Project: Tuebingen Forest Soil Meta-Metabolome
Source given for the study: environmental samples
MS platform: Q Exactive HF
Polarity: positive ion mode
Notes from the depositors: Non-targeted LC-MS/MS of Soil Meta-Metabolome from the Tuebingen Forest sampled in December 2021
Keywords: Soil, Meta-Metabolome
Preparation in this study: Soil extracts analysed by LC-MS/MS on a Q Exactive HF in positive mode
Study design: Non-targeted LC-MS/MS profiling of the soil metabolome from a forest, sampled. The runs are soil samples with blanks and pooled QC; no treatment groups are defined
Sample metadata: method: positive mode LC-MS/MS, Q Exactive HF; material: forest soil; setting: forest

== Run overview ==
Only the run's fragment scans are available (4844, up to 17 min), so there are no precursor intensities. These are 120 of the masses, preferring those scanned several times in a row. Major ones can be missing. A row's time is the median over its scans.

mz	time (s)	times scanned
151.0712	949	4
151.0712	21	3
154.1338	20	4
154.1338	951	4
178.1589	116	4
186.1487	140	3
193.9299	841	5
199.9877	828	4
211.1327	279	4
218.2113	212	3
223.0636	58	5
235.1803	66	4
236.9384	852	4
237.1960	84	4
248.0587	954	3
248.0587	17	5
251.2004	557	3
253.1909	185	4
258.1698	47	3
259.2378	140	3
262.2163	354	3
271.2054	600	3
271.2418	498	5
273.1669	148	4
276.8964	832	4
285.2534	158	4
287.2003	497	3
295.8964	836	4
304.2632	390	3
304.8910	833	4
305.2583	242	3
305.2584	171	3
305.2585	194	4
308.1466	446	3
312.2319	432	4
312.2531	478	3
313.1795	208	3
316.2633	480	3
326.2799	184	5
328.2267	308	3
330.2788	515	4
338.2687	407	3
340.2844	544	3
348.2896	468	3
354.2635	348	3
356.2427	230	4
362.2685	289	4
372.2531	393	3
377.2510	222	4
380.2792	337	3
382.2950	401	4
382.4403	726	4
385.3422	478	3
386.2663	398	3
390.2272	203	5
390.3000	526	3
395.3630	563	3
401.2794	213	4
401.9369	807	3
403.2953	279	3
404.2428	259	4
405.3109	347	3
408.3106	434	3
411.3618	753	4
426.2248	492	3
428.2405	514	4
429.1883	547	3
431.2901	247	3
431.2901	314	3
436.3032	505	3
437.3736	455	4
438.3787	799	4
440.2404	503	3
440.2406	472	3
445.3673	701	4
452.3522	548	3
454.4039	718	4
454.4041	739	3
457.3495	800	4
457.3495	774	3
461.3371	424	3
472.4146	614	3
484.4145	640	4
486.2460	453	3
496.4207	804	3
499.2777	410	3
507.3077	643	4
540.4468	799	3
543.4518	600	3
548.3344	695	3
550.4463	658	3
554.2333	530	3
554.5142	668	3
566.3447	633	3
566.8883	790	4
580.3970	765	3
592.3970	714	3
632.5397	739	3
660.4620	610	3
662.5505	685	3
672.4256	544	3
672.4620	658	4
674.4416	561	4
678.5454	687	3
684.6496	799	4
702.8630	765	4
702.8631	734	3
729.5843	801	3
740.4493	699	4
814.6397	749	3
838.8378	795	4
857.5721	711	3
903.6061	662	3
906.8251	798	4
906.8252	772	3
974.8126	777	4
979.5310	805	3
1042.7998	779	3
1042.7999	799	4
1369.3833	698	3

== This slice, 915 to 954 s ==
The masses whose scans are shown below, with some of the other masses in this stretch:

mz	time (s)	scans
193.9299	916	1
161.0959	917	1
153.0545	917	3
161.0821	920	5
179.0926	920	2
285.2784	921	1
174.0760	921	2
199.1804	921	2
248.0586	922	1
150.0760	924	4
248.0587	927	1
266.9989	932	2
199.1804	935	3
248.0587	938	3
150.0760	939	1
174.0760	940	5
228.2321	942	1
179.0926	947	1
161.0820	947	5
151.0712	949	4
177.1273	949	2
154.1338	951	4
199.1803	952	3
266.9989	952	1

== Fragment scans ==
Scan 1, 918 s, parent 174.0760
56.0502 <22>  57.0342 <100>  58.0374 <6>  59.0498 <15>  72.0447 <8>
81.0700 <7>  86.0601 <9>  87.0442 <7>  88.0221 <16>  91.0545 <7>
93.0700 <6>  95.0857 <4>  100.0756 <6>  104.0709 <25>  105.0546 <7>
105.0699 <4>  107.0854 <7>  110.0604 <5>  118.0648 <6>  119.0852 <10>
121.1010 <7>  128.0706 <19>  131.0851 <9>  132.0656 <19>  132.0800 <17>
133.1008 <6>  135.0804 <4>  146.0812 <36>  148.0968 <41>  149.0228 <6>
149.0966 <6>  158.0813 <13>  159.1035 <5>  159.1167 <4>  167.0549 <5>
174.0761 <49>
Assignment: The ion is C7H12NO4+.
Candidates for C7H11NO4 [M+H]+, with the chance of each: 2-(2-oxobutanoylamino)propanoic acid, CCC(=O)C(=O)NC(C)C(=O)O (19%) | something else (81%)
Fragment ions: m/z 56.0502 C3H6N+ | m/z 57.0342 C3H5O+ | m/z 59.0498 C3H7O+ | m/z 72.0447 C3H6NO+ | m/z 81.0700 C6H9+ (loss of CH3NO4) | m/z 86.0601 C4H8NO+ (loss of C3H4O3) | m/z 87.0442 C4H7O2+ (loss of C3H5NO2) | m/z 100.0756 C5H10NO+ (loss of C2H2O3) | m/z 104.0709 C4H10NO2+ (loss of C3H2O2) | m/z 105.0546 C4H9O3+ (loss of C3H3NO) | m/z 110.0604 C6H8NO+ (loss of CH2O2 + H2O) | m/z 128.0706 C6H10NO2+ (loss of CH2O2) | m/z 132.0656 C5H10NO3+ (loss of C2H2O) | m/z 146.0812 C6H12NO3+ (loss of CO) | m/z 174.0761 C7H12NO4+ precursor

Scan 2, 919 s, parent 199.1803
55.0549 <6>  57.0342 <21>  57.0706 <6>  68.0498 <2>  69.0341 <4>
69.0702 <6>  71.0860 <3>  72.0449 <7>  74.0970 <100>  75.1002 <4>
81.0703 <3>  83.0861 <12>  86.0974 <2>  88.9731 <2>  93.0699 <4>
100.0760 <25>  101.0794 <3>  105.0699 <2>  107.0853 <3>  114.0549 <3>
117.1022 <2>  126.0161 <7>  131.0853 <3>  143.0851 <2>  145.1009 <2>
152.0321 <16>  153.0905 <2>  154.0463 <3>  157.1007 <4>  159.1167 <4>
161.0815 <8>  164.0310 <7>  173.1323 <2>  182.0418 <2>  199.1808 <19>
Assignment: Ion C11H23N2O+, likely [M+H]+ of C11H22N2O; structure open. Class: Organic carbonic acids and derivatives.
Candidates for C11H22N2O [M+H]+, with the chance of each: 3-cyclohexyl-1,1-diethylurea, CCN(CC)C(=O)NC1CCCCC1 (29%) | something else (71%)
Fragment ions: m/z 55.0549 C4H7+ | m/z 57.0342 C3H5O+ | m/z 57.0706 C4H9+ | m/z 69.0341 C4H5O+ | m/z 69.0702 C5H9+ | m/z 72.0449 C3H6NO+ | m/z 74.0970 C4H12N+ | m/z 83.0861 C6H11+ | m/z 100.0760 C5H10NO+ (loss of C6H13N) | m/z 199.1808 C11H23N2O+ precursor

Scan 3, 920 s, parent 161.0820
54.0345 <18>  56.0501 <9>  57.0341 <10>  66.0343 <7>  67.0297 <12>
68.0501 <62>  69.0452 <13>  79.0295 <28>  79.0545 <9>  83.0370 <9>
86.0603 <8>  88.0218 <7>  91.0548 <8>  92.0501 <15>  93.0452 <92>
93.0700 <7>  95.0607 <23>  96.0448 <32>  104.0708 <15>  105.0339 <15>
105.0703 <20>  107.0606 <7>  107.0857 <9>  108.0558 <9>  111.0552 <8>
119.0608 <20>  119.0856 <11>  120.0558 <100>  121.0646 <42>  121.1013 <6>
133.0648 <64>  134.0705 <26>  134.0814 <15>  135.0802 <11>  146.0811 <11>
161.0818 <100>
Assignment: The ion is C8H9N4+.
Fragment ions: m/z 54.0345 C3H4N+ | m/z 56.0501 C3H6N+ | m/z 66.0343 C4H4N+ (loss of C4H5N3) | m/z 67.0297 C3H3N2+ (loss of C5H6N2) | m/z 68.0501 C4H6N+ (loss of C4H3N3) | m/z 69.0452 C3H5N2+ (loss of C5H4N2) | m/z 79.0295 C4H3N2+ (loss of C4H6N2) | m/z 79.0545 C6H7+ (loss of C2H2N4) | m/z 92.0501 C6H6N+ (loss of C2H3N3) | m/z 93.0452 C5H5N2+ (loss of C3H4N2) | m/z 95.0607 C5H7N2+ (loss of C3H2N2) | m/z 107.0606 C6H7N2+ (loss of C2H2N2) | m/z 108.0558 C5H6N3+ (loss of C3H3N) | m/z 119.0608 C7H7N2+ (loss of CH2N2) | m/z 120.0558 C6H6N3+ (loss of C2H3N) | m/z 161.0818 C8H9N4+ precursor

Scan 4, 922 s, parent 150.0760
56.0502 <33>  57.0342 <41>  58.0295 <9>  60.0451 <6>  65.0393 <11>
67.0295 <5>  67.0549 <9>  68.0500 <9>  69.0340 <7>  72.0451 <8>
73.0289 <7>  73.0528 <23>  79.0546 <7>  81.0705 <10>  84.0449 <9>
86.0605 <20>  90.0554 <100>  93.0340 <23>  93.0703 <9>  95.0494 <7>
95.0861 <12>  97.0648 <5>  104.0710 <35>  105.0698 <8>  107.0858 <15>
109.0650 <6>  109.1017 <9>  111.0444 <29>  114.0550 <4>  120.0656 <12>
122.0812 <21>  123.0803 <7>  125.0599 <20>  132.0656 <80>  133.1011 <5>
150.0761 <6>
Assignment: The ion is C5H12NO4+.
Fragment ions: m/z 56.0502 C3H6N+ (loss of C2H6O4) | m/z 57.0342 C3H5O+ (loss of C2H7NO3) | m/z 58.0295 C2H4NO+ (loss of C3H8O3) | m/z 60.0451 C2H6NO+ (loss of C3H6O3) | m/z 68.0500 C4H6N+ | m/z 69.0340 C4H5O+ | m/z 72.0451 C3H6NO+ (loss of C2H6O3) | m/z 73.0289 C3H5O2+ (loss of C2H7NO2) | m/z 84.0449 C4H6NO+ | m/z 86.0605 C4H8NO+ (loss of CH2O2 + H2O) | m/z 90.0554 C3H8NO2+ (loss of C2H4O2) | m/z 104.0710 C4H10NO2+ (loss of CH2O2) | m/z 114.0550 C5H8NO2+ (loss of 2 H2O) | m/z 120.0656 C4H10NO3+ (loss of CH2O) | m/z 122.0812 C4H12NO3+ (loss of CO) | m/z 132.0656 C5H10NO3+ (loss of H2O) | m/z 150.0761 C5H12NO4+ precursor

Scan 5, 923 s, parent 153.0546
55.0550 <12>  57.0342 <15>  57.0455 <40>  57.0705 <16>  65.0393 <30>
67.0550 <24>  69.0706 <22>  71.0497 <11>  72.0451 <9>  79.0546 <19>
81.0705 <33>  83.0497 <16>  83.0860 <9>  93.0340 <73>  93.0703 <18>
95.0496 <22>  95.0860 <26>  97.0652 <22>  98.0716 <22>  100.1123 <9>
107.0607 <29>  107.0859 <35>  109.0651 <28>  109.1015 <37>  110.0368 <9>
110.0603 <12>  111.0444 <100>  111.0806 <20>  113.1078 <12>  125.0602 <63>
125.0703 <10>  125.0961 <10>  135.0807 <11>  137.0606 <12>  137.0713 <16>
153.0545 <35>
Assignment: The ion is C8H9O3+.
Fragment ions: m/z 55.0550 C4H7+ (loss of C4H2O3) | m/z 57.0342 C3H5O+ (loss of C5H4O2) | m/z 65.0393 C5H5+ (loss of C3H4O3) | m/z 67.0550 C5H7+ (loss of C3H2O3) | m/z 69.0706 C5H9+ (loss of C3O3) | m/z 71.0497 C4H7O+ (loss of C4H2O2) | m/z 79.0546 C6H7+ (loss of C2H2O3) | m/z 81.0705 C6H9+ (loss of C2O3) | m/z 83.0497 C5H7O+ (loss of C3H2O2) | m/z 93.0340 C6H5O+ (loss of C2H4O2) | m/z 95.0496 C6H7O+ (loss of C2H2O2) | m/z 97.0652 C6H9O+ (loss of C2O2) | m/z 109.0651 C7H9O+ (loss of CO2) | m/z 111.0444 C6H7O2+ (loss of C2H2O) | m/z 125.0602 C7H9O2+ (loss of CO) | m/z 153.0545 C8H9O3+ precursor

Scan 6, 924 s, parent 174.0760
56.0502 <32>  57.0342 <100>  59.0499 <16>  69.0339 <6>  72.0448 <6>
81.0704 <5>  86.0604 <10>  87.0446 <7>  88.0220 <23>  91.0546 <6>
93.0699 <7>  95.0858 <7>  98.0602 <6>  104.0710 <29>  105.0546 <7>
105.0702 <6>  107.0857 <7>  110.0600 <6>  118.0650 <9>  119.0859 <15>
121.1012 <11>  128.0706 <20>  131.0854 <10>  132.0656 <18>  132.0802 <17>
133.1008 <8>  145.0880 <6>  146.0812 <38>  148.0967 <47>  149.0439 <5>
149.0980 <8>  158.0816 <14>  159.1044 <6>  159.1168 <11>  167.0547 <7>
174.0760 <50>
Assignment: The ion is C7H12NO4+.
Candidates for C7H11NO4 [M+H]+, with the chance of each: 2-(2-oxobutanoylamino)propanoic acid, CCC(=O)C(=O)NC(C)C(=O)O (19%) | something else (81%)
Fragment ions: m/z 56.0502 C3H6N+ | m/z 57.0342 C3H5O+ | m/z 59.0499 C3H7O+ | m/z 69.0339 C4H5O+ | m/z 72.0448 C3H6NO+ | m/z 81.0704 C6H9+ (loss of CH3NO4) | m/z 86.0604 C4H8NO+ (loss of C3H4O3) | m/z 87.0446 C4H7O2+ (loss of C3H5NO2) | m/z 98.0602 C5H8NO+ (loss of C2H4O3) | m/z 104.0710 C4H10NO2+ (loss of C3H2O2) | m/z 105.0546 C4H9O3+ (loss of C3H3NO) | m/z 110.0600 C6H8NO+ (loss of CH2O2 + H2O) | m/z 128.0706 C6H10NO2+ (loss of CH2O2) | m/z 132.0656 C5H10NO3+ (loss of C2H2O) | m/z 146.0812 C6H12NO3+ (loss of CO) | m/z 174.0760 C7H12NO4+ precursor

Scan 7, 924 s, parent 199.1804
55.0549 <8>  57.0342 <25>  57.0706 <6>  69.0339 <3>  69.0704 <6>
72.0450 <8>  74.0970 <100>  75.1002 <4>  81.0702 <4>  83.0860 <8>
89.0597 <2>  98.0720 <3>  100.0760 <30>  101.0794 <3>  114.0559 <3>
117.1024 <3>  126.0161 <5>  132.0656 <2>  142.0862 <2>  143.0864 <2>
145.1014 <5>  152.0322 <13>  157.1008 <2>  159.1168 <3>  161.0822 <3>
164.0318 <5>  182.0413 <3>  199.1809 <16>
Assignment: Ion C11H23N2O+, likely [M+H]+ of C11H22N2O; structure open. Class: Organic carbonic acids and derivatives.
Candidates for C11H22N2O [M+H]+, with the chance of each: 3-cyclohexyl-1,1-diethylurea, CCN(CC)C(=O)NC1CCCCC1 (30%) | something else (70%)
Fragment ions: m/z 55.0549 C4H7+ | m/z 57.0342 C3H5O+ | m/z 57.0706 C4H9+ | m/z 69.0704 C5H9+ | m/z 72.0450 C3H6NO+ | m/z 74.0970 C4H12N+ | m/z 83.0860 C6H11+ | m/z 100.0760 C5H10NO+ (loss of C6H13N) | m/z 199.1809 C11H23N2O+ precursor

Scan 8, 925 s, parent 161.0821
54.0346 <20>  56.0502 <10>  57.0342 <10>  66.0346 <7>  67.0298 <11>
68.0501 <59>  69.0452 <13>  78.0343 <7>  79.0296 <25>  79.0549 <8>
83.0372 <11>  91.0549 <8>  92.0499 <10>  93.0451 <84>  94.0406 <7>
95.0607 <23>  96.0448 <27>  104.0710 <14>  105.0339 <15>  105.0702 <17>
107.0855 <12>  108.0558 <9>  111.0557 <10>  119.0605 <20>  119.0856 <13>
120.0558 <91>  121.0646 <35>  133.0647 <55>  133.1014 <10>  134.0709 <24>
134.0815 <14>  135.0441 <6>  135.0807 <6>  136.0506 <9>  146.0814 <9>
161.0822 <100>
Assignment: The ion is C8H9N4+.
Fragment ions: m/z 54.0346 C3H4N+ | m/z 56.0502 C3H6N+ | m/z 66.0346 C4H4N+ (loss of C4H5N3) | m/z 67.0298 C3H3N2+ (loss of C5H6N2) | m/z 68.0501 C4H6N+ (loss of C4H3N3) | m/z 69.0452 C3H5N2+ (loss of C5H4N2) | m/z 78.0343 C5H4N+ (loss of C3H5N3) | m/z 79.0296 C4H3N2+ (loss of C4H6N2) | m/z 79.0549 C6H7+ (loss of C2H2N4) | m/z 92.0499 C6H6N+ (loss of C2H3N3) | m/z 93.0451 C5H5N2+ (loss of C3H4N2) | m/z 94.0406 C4H4N3+ (loss of C4H5N) | m/z 95.0607 C5H7N2+ (loss of C3H2N2) | m/z 108.0558 C5H6N3+ (loss of C3H3N) | m/z 119.0605 C7H7N2+ (loss of CH2N2) | m/z 120.0558 C6H6N3+ (loss of C2H3N) | m/z 161.0822 C8H9N4+ precursor

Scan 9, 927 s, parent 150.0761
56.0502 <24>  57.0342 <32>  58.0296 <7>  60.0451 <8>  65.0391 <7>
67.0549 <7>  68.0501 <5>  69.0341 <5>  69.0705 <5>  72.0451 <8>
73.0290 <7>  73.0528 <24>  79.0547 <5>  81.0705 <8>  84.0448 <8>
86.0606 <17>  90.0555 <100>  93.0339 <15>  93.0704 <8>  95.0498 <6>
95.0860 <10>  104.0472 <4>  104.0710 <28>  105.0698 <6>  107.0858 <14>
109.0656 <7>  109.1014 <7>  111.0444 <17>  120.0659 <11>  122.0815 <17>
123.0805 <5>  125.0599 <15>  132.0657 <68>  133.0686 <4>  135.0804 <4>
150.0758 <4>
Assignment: The ion is C5H12NO4+.
Fragment ions: m/z 56.0502 C3H6N+ (loss of C2H6O4) | m/z 57.0342 C3H5O+ (loss of C2H7NO3) | m/z 58.0296 C2H4NO+ (loss of C3H8O3) | m/z 60.0451 C2H6NO+ (loss of C3H6O3) | m/z 68.0501 C4H6N+ | m/z 69.0341 C4H5O+ | m/z 72.0451 C3H6NO+ (loss of C2H6O3) | m/z 73.0290 C3H5O2+ (loss of C2H7NO2) | m/z 84.0448 C4H6NO+ | m/z 86.0606 C4H8NO+ (loss of CH2O2 + H2O) | m/z 90.0555 C3H8NO2+ (loss of C2H4O2) | m/z 104.0710 C4H10NO2+ (loss of CH2O2) | m/z 120.0659 C4H10NO3+ (loss of CH2O) | m/z 122.0815 C4H12NO3+ (loss of CO) | m/z 132.0657 C5H10NO3+ (loss of H2O) | m/z 150.0758 C5H12NO4+ precursor

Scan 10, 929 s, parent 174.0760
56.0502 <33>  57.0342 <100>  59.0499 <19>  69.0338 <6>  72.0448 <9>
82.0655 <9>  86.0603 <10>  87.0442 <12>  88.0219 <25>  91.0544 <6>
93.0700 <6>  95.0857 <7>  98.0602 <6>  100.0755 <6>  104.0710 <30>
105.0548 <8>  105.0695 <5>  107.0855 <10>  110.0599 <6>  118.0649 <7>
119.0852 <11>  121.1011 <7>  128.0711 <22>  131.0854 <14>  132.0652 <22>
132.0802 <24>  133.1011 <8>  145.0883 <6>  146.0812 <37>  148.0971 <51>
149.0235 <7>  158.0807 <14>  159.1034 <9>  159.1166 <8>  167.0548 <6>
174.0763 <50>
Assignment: The ion is C7H12NO4+.
Candidates for C7H11NO4 [M+H]+, with the chance of each: 2-(2-oxobutanoylamino)propanoic acid, CCC(=O)C(=O)NC(C)C(=O)O (19%) | something else (81%)
Fragment ions: m/z 56.0502 C3H6N+ | m/z 57.0342 C3H5O+ | m/z 59.0499 C3H7O+ | m/z 69.0338 C4H5O+ | m/z 72.0448 C3H6NO+ | m/z 82.0655 C5H8N+ (loss of C2H4O4) | m/z 86.0603 C4H8NO+ (loss of C3H4O3) | m/z 87.0442 C4H7O2+ (loss of C3H5NO2) | m/z 98.0602 C5H8NO+ (loss of C2H4O3) | m/z 100.0755 C5H10NO+ (loss of C2H2O3) | m/z 104.0710 C4H10NO2+ (loss of C3H2O2) | m/z 105.0548 C4H9O3+ (loss of C3H3NO) | m/z 110.0599 C6H8NO+ (loss of CH2O2 + H2O) | m/z 128.0711 C6H10NO2+ (loss of CH2O2) | m/z 132.0652 C5H10NO3+ (loss of C2H2O) | m/z 146.0812 C6H12NO3+ (loss of CO) | m/z 174.0763 C7H12NO4+ precursor

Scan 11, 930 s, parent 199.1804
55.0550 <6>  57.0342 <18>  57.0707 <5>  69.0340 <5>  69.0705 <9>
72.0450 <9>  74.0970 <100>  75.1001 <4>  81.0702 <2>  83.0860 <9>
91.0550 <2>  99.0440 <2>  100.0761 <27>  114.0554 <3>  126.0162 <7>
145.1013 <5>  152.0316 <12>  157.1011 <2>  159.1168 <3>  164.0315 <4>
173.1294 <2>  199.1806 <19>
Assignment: Ion C11H23N2O+, likely [M+H]+ of C11H22N2O; structure open. Class: Organic carbonic acids and derivatives.
Candidates for C11H22N2O [M+H]+, with the chance of each: 3-cyclohexyl-1,1-diethylurea, CCN(CC)C(=O)NC1CCCCC1 (30%) | something else (70%)
Fragment ions: m/z 55.0550 C4H7+ | m/z 57.0342 C3H5O+ | m/z 57.0707 C4H9+ | m/z 69.0340 C4H5O+ | m/z 69.0705 C5H9+ | m/z 72.0450 C3H6NO+ | m/z 74.0970 C4H12N+ | m/z 83.0860 C6H11+ | m/z 100.0761 C5H10NO+ (loss of C6H13N) | m/z 199.1806 C11H23N2O+ precursor

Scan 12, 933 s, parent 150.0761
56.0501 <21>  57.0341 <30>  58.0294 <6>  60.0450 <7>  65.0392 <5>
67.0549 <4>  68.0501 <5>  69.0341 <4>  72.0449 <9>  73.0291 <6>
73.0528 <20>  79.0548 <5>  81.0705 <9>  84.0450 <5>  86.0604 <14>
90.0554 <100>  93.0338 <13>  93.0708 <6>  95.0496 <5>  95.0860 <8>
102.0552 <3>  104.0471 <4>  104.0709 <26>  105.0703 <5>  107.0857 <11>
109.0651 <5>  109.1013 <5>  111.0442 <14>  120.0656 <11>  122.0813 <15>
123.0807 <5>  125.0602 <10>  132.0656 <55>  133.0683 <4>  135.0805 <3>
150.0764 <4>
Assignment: The ion is C5H12NO4+.
Fragment ions: m/z 56.0501 C3H6N+ (loss of C2H6O4) | m/z 57.0341 C3H5O+ (loss of C2H7NO3) | m/z 58.0294 C2H4NO+ (loss of C3H8O3) | m/z 60.0450 C2H6NO+ (loss of C3H6O3) | m/z 68.0501 C4H6N+ | m/z 69.0341 C4H5O+ | m/z 72.0449 C3H6NO+ (loss of C2H6O3) | m/z 73.0291 C3H5O2+ (loss of C2H7NO2) | m/z 84.0450 C4H6NO+ | m/z 86.0604 C4H8NO+ (loss of CH2O2 + H2O) | m/z 90.0554 C3H8NO2+ (loss of C2H4O2) | m/z 104.0709 C4H10NO2+ (loss of CH2O2) | m/z 120.0656 C4H10NO3+ (loss of CH2O) | m/z 122.0813 C4H12NO3+ (loss of CO) | m/z 132.0656 C5H10NO3+ (loss of H2O) | m/z 150.0764 C5H12NO4+ precursor

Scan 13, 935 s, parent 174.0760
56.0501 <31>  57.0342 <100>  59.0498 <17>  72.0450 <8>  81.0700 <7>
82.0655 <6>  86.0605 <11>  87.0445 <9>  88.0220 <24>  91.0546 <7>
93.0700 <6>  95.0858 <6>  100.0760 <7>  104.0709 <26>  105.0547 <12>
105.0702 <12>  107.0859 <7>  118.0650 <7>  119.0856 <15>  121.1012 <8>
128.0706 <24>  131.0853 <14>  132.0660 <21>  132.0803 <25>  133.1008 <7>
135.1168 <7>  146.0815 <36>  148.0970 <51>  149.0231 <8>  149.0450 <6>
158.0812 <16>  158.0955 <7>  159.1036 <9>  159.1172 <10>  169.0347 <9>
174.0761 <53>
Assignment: The ion is C7H12NO4+.
Candidates for C7H11NO4 [M+H]+, with the chance of each: 2-(2-oxobutanoylamino)propanoic acid, CCC(=O)C(=O)NC(C)C(=O)O (19%) | something else (81%)
Fragment ions: m/z 56.0501 C3H6N+ | m/z 57.0342 C3H5O+ | m/z 59.0498 C3H7O+ | m/z 72.0450 C3H6NO+ | m/z 81.0700 C6H9+ (loss of CH3NO4) | m/z 82.0655 C5H8N+ (loss of C2H4O4) | m/z 86.0605 C4H8NO+ (loss of C3H4O3) | m/z 87.0445 C4H7O2+ (loss of C3H5NO2) | m/z 100.0760 C5H10NO+ (loss of C2H2O3) | m/z 104.0709 C4H10NO2+ (loss of C3H2O2) | m/z 105.0547 C4H9O3+ (loss of C3H3NO) | m/z 128.0706 C6H10NO2+ (loss of CH2O2) | m/z 132.0660 C5H10NO3+ (loss of C2H2O) | m/z 146.0815 C6H12NO3+ (loss of CO) | m/z 174.0761 C7H12NO4+ precursor

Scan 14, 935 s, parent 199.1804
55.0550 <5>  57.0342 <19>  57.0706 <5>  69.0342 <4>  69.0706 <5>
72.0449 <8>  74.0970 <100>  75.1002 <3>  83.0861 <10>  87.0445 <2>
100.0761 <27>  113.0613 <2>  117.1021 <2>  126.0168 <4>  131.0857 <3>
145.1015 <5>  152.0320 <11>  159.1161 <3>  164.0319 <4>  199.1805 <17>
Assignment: Ion C11H23N2O+, likely [M+H]+ of C11H22N2O; structure open. Class: Organic carbonic acids and derivatives.
Candidates for C11H22N2O [M+H]+, with the chance of each: 3-cyclohexyl-1,1-diethylurea, CCN(CC)C(=O)NC1CCCCC1 (30%) | something else (70%)
Fragment ions: m/z 55.0550 C4H7+ | m/z 57.0342 C3H5O+ | m/z 57.0706 C4H9+ | m/z 69.0342 C4H5O+ | m/z 69.0706 C5H9+ | m/z 72.0449 C3H6NO+ | m/z 74.0970 C4H12N+ | m/z 83.0861 C6H11+ | m/z 100.0761 C5H10NO+ (loss of C6H13N) | m/z 199.1805 C11H23N2O+ precursor

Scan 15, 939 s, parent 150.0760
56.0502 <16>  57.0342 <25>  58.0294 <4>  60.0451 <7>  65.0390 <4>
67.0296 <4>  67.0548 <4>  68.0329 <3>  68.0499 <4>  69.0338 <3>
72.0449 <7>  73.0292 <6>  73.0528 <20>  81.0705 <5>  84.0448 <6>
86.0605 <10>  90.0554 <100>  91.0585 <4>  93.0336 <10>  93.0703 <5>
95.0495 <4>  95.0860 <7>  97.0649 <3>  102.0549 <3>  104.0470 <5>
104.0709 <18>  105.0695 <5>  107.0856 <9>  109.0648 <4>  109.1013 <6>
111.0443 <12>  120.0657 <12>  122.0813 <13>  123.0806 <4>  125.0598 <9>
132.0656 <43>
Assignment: The ion is C5H12NO4+.
Fragment ions: m/z 56.0502 C3H6N+ (loss of C2H6O4) | m/z 57.0342 C3H5O+ (loss of C2H7NO3) | m/z 58.0294 C2H4NO+ (loss of C3H8O3) | m/z 60.0451 C2H6NO+ (loss of C3H6O3) | m/z 68.0499 C4H6N+ | m/z 72.0449 C3H6NO+ (loss of C2H6O3) | m/z 73.0292 C3H5O2+ (loss of C2H7NO2) | m/z 84.0448 C4H6NO+ | m/z 86.0605 C4H8NO+ (loss of CH2O2 + H2O) | m/z 90.0554 C3H8NO2+ (loss of C2H4O2) | m/z 104.0709 C4H10NO2+ (loss of CH2O2) | m/z 120.0657 C4H10NO3+ (loss of CH2O) | m/z 122.0813 C4H12NO3+ (loss of CO) | m/z 132.0656 C5H10NO3+ (loss of H2O)

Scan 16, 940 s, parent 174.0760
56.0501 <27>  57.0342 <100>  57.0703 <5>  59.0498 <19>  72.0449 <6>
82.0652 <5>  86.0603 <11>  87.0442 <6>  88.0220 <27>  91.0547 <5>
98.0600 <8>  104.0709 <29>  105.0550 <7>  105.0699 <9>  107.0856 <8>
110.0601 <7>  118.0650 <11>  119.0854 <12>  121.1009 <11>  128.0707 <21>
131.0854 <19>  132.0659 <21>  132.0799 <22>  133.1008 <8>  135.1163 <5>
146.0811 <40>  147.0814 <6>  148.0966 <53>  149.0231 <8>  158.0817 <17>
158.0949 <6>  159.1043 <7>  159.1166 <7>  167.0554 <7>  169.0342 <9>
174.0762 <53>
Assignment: The ion is C7H12NO4+.
Candidates for C7H11NO4 [M+H]+, with the chance of each: 2-(2-oxobutanoylamino)propanoic acid, CCC(=O)C(=O)NC(C)C(=O)O (19%) | something else (81%)
Fragment ions: m/z 56.0501 C3H6N+ | m/z 57.0342 C3H5O+ | m/z 57.0703 C4H9+ | m/z 59.0498 C3H7O+ | m/z 72.0449 C3H6NO+ | m/z 82.0652 C5H8N+ (loss of C2H4O4) | m/z 86.0603 C4H8NO+ (loss of C3H4O3) | m/z 87.0442 C4H7O2+ (loss of C3H5NO2) | m/z 98.0600 C5H8NO+ (loss of C2H4O3) | m/z 104.0709 C4H10NO2+ (loss of C3H2O2) | m/z 105.0550 C4H9O3+ (loss of C3H3NO) | m/z 110.0601 C6H8NO+ (loss of CH2O2 + H2O) | m/z 128.0707 C6H10NO2+ (loss of CH2O2) | m/z 132.0659 C5H10NO3+ (loss of C2H2O) | m/z 146.0811 C6H12NO3+ (loss of CO) | m/z 174.0762 C7H12NO4+ precursor

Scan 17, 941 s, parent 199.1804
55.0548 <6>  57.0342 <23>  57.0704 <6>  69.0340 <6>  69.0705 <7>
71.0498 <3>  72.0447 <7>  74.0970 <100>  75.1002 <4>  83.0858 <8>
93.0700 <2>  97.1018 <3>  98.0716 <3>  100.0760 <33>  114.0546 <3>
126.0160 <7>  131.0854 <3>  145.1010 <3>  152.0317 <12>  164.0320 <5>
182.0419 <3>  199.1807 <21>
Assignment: Ion C11H23N2O+, likely [M+H]+ of C11H22N2O; structure open. Class: Organic carbonic acids and derivatives.
Candidates for C11H22N2O [M+H]+, with the chance of each: 3-cyclohexyl-1,1-diethylurea, CCN(CC)C(=O)NC1CCCCC1 (30%) | something else (70%)
Fragment ions: m/z 55.0548 C4H7+ | m/z 57.0342 C3H5O+ | m/z 57.0704 C4H9+ | m/z 69.0340 C4H5O+ | m/z 69.0705 C5H9+ | m/z 72.0447 C3H6NO+ | m/z 74.0970 C4H12N+ | m/z 83.0858 C6H11+ | m/z 100.0760 C5H10NO+ (loss of C6H13N) | m/z 199.1807 C11H23N2O+ precursor

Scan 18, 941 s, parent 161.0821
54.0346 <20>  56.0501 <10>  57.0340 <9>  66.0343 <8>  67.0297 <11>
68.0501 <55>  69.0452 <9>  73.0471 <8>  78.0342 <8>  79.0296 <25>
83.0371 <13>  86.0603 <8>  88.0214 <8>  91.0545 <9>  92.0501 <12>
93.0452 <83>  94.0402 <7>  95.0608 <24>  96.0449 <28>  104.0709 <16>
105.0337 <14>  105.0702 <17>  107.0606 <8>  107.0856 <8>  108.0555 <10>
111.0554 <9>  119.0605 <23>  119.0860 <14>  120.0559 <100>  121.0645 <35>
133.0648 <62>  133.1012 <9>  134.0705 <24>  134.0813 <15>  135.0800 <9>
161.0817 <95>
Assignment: The ion is C8H9N4+.
Fragment ions: m/z 54.0346 C3H4N+ | m/z 56.0501 C3H6N+ | m/z 66.0343 C4H4N+ (loss of C4H5N3) | m/z 67.0297 C3H3N2+ (loss of C5H6N2) | m/z 68.0501 C4H6N+ (loss of C4H3N3) | m/z 69.0452 C3H5N2+ (loss of C5H4N2) | m/z 78.0342 C5H4N+ (loss of C3H5N3) | m/z 79.0296 C4H3N2+ (loss of C4H6N2) | m/z 92.0501 C6H6N+ (loss of C2H3N3) | m/z 93.0452 C5H5N2+ (loss of C3H4N2) | m/z 94.0402 C4H4N3+ (loss of C4H5N) | m/z 95.0608 C5H7N2+ (loss of C3H2N2) | m/z 107.0606 C6H7N2+ (loss of C2H2N2) | m/z 108.0555 C5H6N3+ (loss of C3H3N) | m/z 119.0605 C7H7N2+ (loss of CH2N2) | m/z 120.0559 C6H6N3+ (loss of C2H3N) | m/z 121.0645 C6H7N3+• | m/z 161.0817 C8H9N4+ precursor

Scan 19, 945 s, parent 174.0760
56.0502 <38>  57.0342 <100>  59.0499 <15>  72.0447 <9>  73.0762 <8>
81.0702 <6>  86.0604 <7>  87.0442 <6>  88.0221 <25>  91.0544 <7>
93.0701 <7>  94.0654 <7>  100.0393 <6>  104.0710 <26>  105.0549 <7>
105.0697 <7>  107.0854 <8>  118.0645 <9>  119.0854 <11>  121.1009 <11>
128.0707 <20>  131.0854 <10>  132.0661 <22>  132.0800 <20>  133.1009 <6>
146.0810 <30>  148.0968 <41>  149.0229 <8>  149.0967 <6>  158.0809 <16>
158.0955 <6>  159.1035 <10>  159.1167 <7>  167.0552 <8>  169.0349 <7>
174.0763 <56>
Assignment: The ion is C7H12NO4+.
Candidates for C7H11NO4 [M+H]+, with the chance of each: 2-(2-oxobutanoylamino)propanoic acid, CCC(=O)C(=O)NC(C)C(=O)O (19%) | something else (81%)
Fragment ions: m/z 56.0502 C3H6N+ | m/z 57.0342 C3H5O+ | m/z 59.0499 C3H7O+ | m/z 72.0447 C3H6NO+ | m/z 81.0702 C6H9+ (loss of CH3NO4) | m/z 86.0604 C4H8NO+ (loss of C3H4O3) | m/z 87.0442 C4H7O2+ (loss of C3H5NO2) | m/z 94.0654 C6H8N+ (loss of CH4O4) | m/z 100.0393 C4H6NO2+ (loss of C3H6O2) | m/z 104.0710 C4H10NO2+ (loss of C3H2O2) | m/z 105.0549 C4H9O3+ (loss of C3H3NO) | m/z 128.0707 C6H10NO2+ (loss of CH2O2) | m/z 132.0661 C5H10NO3+ (loss of C2H2O) | m/z 146.0810 C6H12NO3+ (loss of CO) | m/z 174.0763 C7H12NO4+ precursor

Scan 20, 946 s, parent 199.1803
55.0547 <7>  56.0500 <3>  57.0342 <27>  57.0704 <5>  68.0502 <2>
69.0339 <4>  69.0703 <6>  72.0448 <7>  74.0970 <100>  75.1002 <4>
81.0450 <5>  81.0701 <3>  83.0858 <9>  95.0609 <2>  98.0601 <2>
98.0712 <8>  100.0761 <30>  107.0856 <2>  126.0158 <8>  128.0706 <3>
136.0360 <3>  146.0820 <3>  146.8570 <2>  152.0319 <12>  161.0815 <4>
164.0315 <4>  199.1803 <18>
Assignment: Ion C11H23N2O+, likely [M+H]+ of C11H22N2O; structure open. Class: Organic carbonic acids and derivatives.
Candidates for C11H22N2O [M+H]+, with the chance of each: 3-cyclohexyl-1,1-diethylurea, CCN(CC)C(=O)NC1CCCCC1 (30%) | something else (70%)
Fragment ions: m/z 55.0547 C4H7+ | m/z 57.0342 C3H5O+ | m/z 57.0704 C4H9+ | m/z 69.0703 C5H9+ | m/z 72.0448 C3H6NO+ | m/z 74.0970 C4H12N+ | m/z 81.0450 C4H5N2+ | m/z 83.0858 C6H11+ | m/z 100.0761 C5H10NO+ (loss of C6H13N) | m/z 199.1803 C11H23N2O+ precursor

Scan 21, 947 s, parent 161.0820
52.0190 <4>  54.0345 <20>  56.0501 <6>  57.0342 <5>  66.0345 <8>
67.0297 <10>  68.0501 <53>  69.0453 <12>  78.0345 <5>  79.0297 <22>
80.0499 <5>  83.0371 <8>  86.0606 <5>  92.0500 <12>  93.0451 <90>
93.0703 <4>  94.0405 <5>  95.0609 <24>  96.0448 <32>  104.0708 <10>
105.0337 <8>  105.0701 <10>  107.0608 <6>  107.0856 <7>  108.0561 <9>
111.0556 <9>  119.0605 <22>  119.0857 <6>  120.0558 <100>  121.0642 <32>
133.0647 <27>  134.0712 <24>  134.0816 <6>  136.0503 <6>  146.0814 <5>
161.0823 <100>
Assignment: The ion is C8H9N4+.
Fragment ions: m/z 54.0345 C3H4N+ | m/z 56.0501 C3H6N+ | m/z 66.0345 C4H4N+ (loss of C4H5N3) | m/z 67.0297 C3H3N2+ (loss of C5H6N2) | m/z 68.0501 C4H6N+ (loss of C4H3N3) | m/z 69.0453 C3H5N2+ (loss of C5H4N2) | m/z 78.0345 C5H4N+ (loss of C3H5N3) | m/z 79.0297 C4H3N2+ (loss of C4H6N2) | m/z 80.0499 C5H6N+ (loss of C3H3N3) | m/z 92.0500 C6H6N+ (loss of C2H3N3) | m/z 93.0451 C5H5N2+ (loss of C3H4N2) | m/z 94.0405 C4H4N3+ (loss of C4H5N) | m/z 95.0609 C5H7N2+ (loss of C3H2N2) | m/z 107.0608 C6H7N2+ (loss of C2H2N2) | m/z 108.0561 C5H6N3+ (loss of C3H3N) | m/z 119.0605 C7H7N2+ (loss of CH2N2) | m/z 120.0558 C6H6N3+ (loss of C2H3N) | m/z 121.0642 C6H7N3+• | m/z 134.0712 C7H8N3+ (loss of HCN) | m/z 161.0823 C8H9N4+ precursor

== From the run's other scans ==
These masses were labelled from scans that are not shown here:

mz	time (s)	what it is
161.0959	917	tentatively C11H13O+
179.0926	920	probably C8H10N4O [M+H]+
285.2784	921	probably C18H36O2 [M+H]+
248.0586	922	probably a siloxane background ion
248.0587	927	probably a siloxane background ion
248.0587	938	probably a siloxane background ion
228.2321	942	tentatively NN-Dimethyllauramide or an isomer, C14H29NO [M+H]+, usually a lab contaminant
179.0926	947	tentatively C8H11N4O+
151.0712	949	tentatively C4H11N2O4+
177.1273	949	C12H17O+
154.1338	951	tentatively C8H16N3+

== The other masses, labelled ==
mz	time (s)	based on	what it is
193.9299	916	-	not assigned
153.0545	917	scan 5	C8H9O3+
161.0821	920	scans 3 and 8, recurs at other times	C8H9N4+ (perhaps background, or a peak's tail)
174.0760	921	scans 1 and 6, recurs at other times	C7H12NO4+ (perhaps background, or a peak's tail)
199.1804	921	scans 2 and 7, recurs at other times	probably C11H22N2O [M+H]+ (perhaps background, or a peak's tail)
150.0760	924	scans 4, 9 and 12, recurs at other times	C5H12NO4+ (perhaps background, or a peak's tail)
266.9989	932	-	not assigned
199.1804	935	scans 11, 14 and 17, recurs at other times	probably C11H22N2O [M+H]+ (perhaps background, or a peak's tail)
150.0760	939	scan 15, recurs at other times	C5H12NO4+ (perhaps background, or a peak's tail)
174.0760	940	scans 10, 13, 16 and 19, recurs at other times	C7H12NO4+ (perhaps background, or a peak's tail)
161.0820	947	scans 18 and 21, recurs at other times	C8H9N4+ (perhaps background, or a peak's tail)
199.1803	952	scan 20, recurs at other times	probably C11H22N2O [M+H]+ (perhaps background, or a peak's tail)
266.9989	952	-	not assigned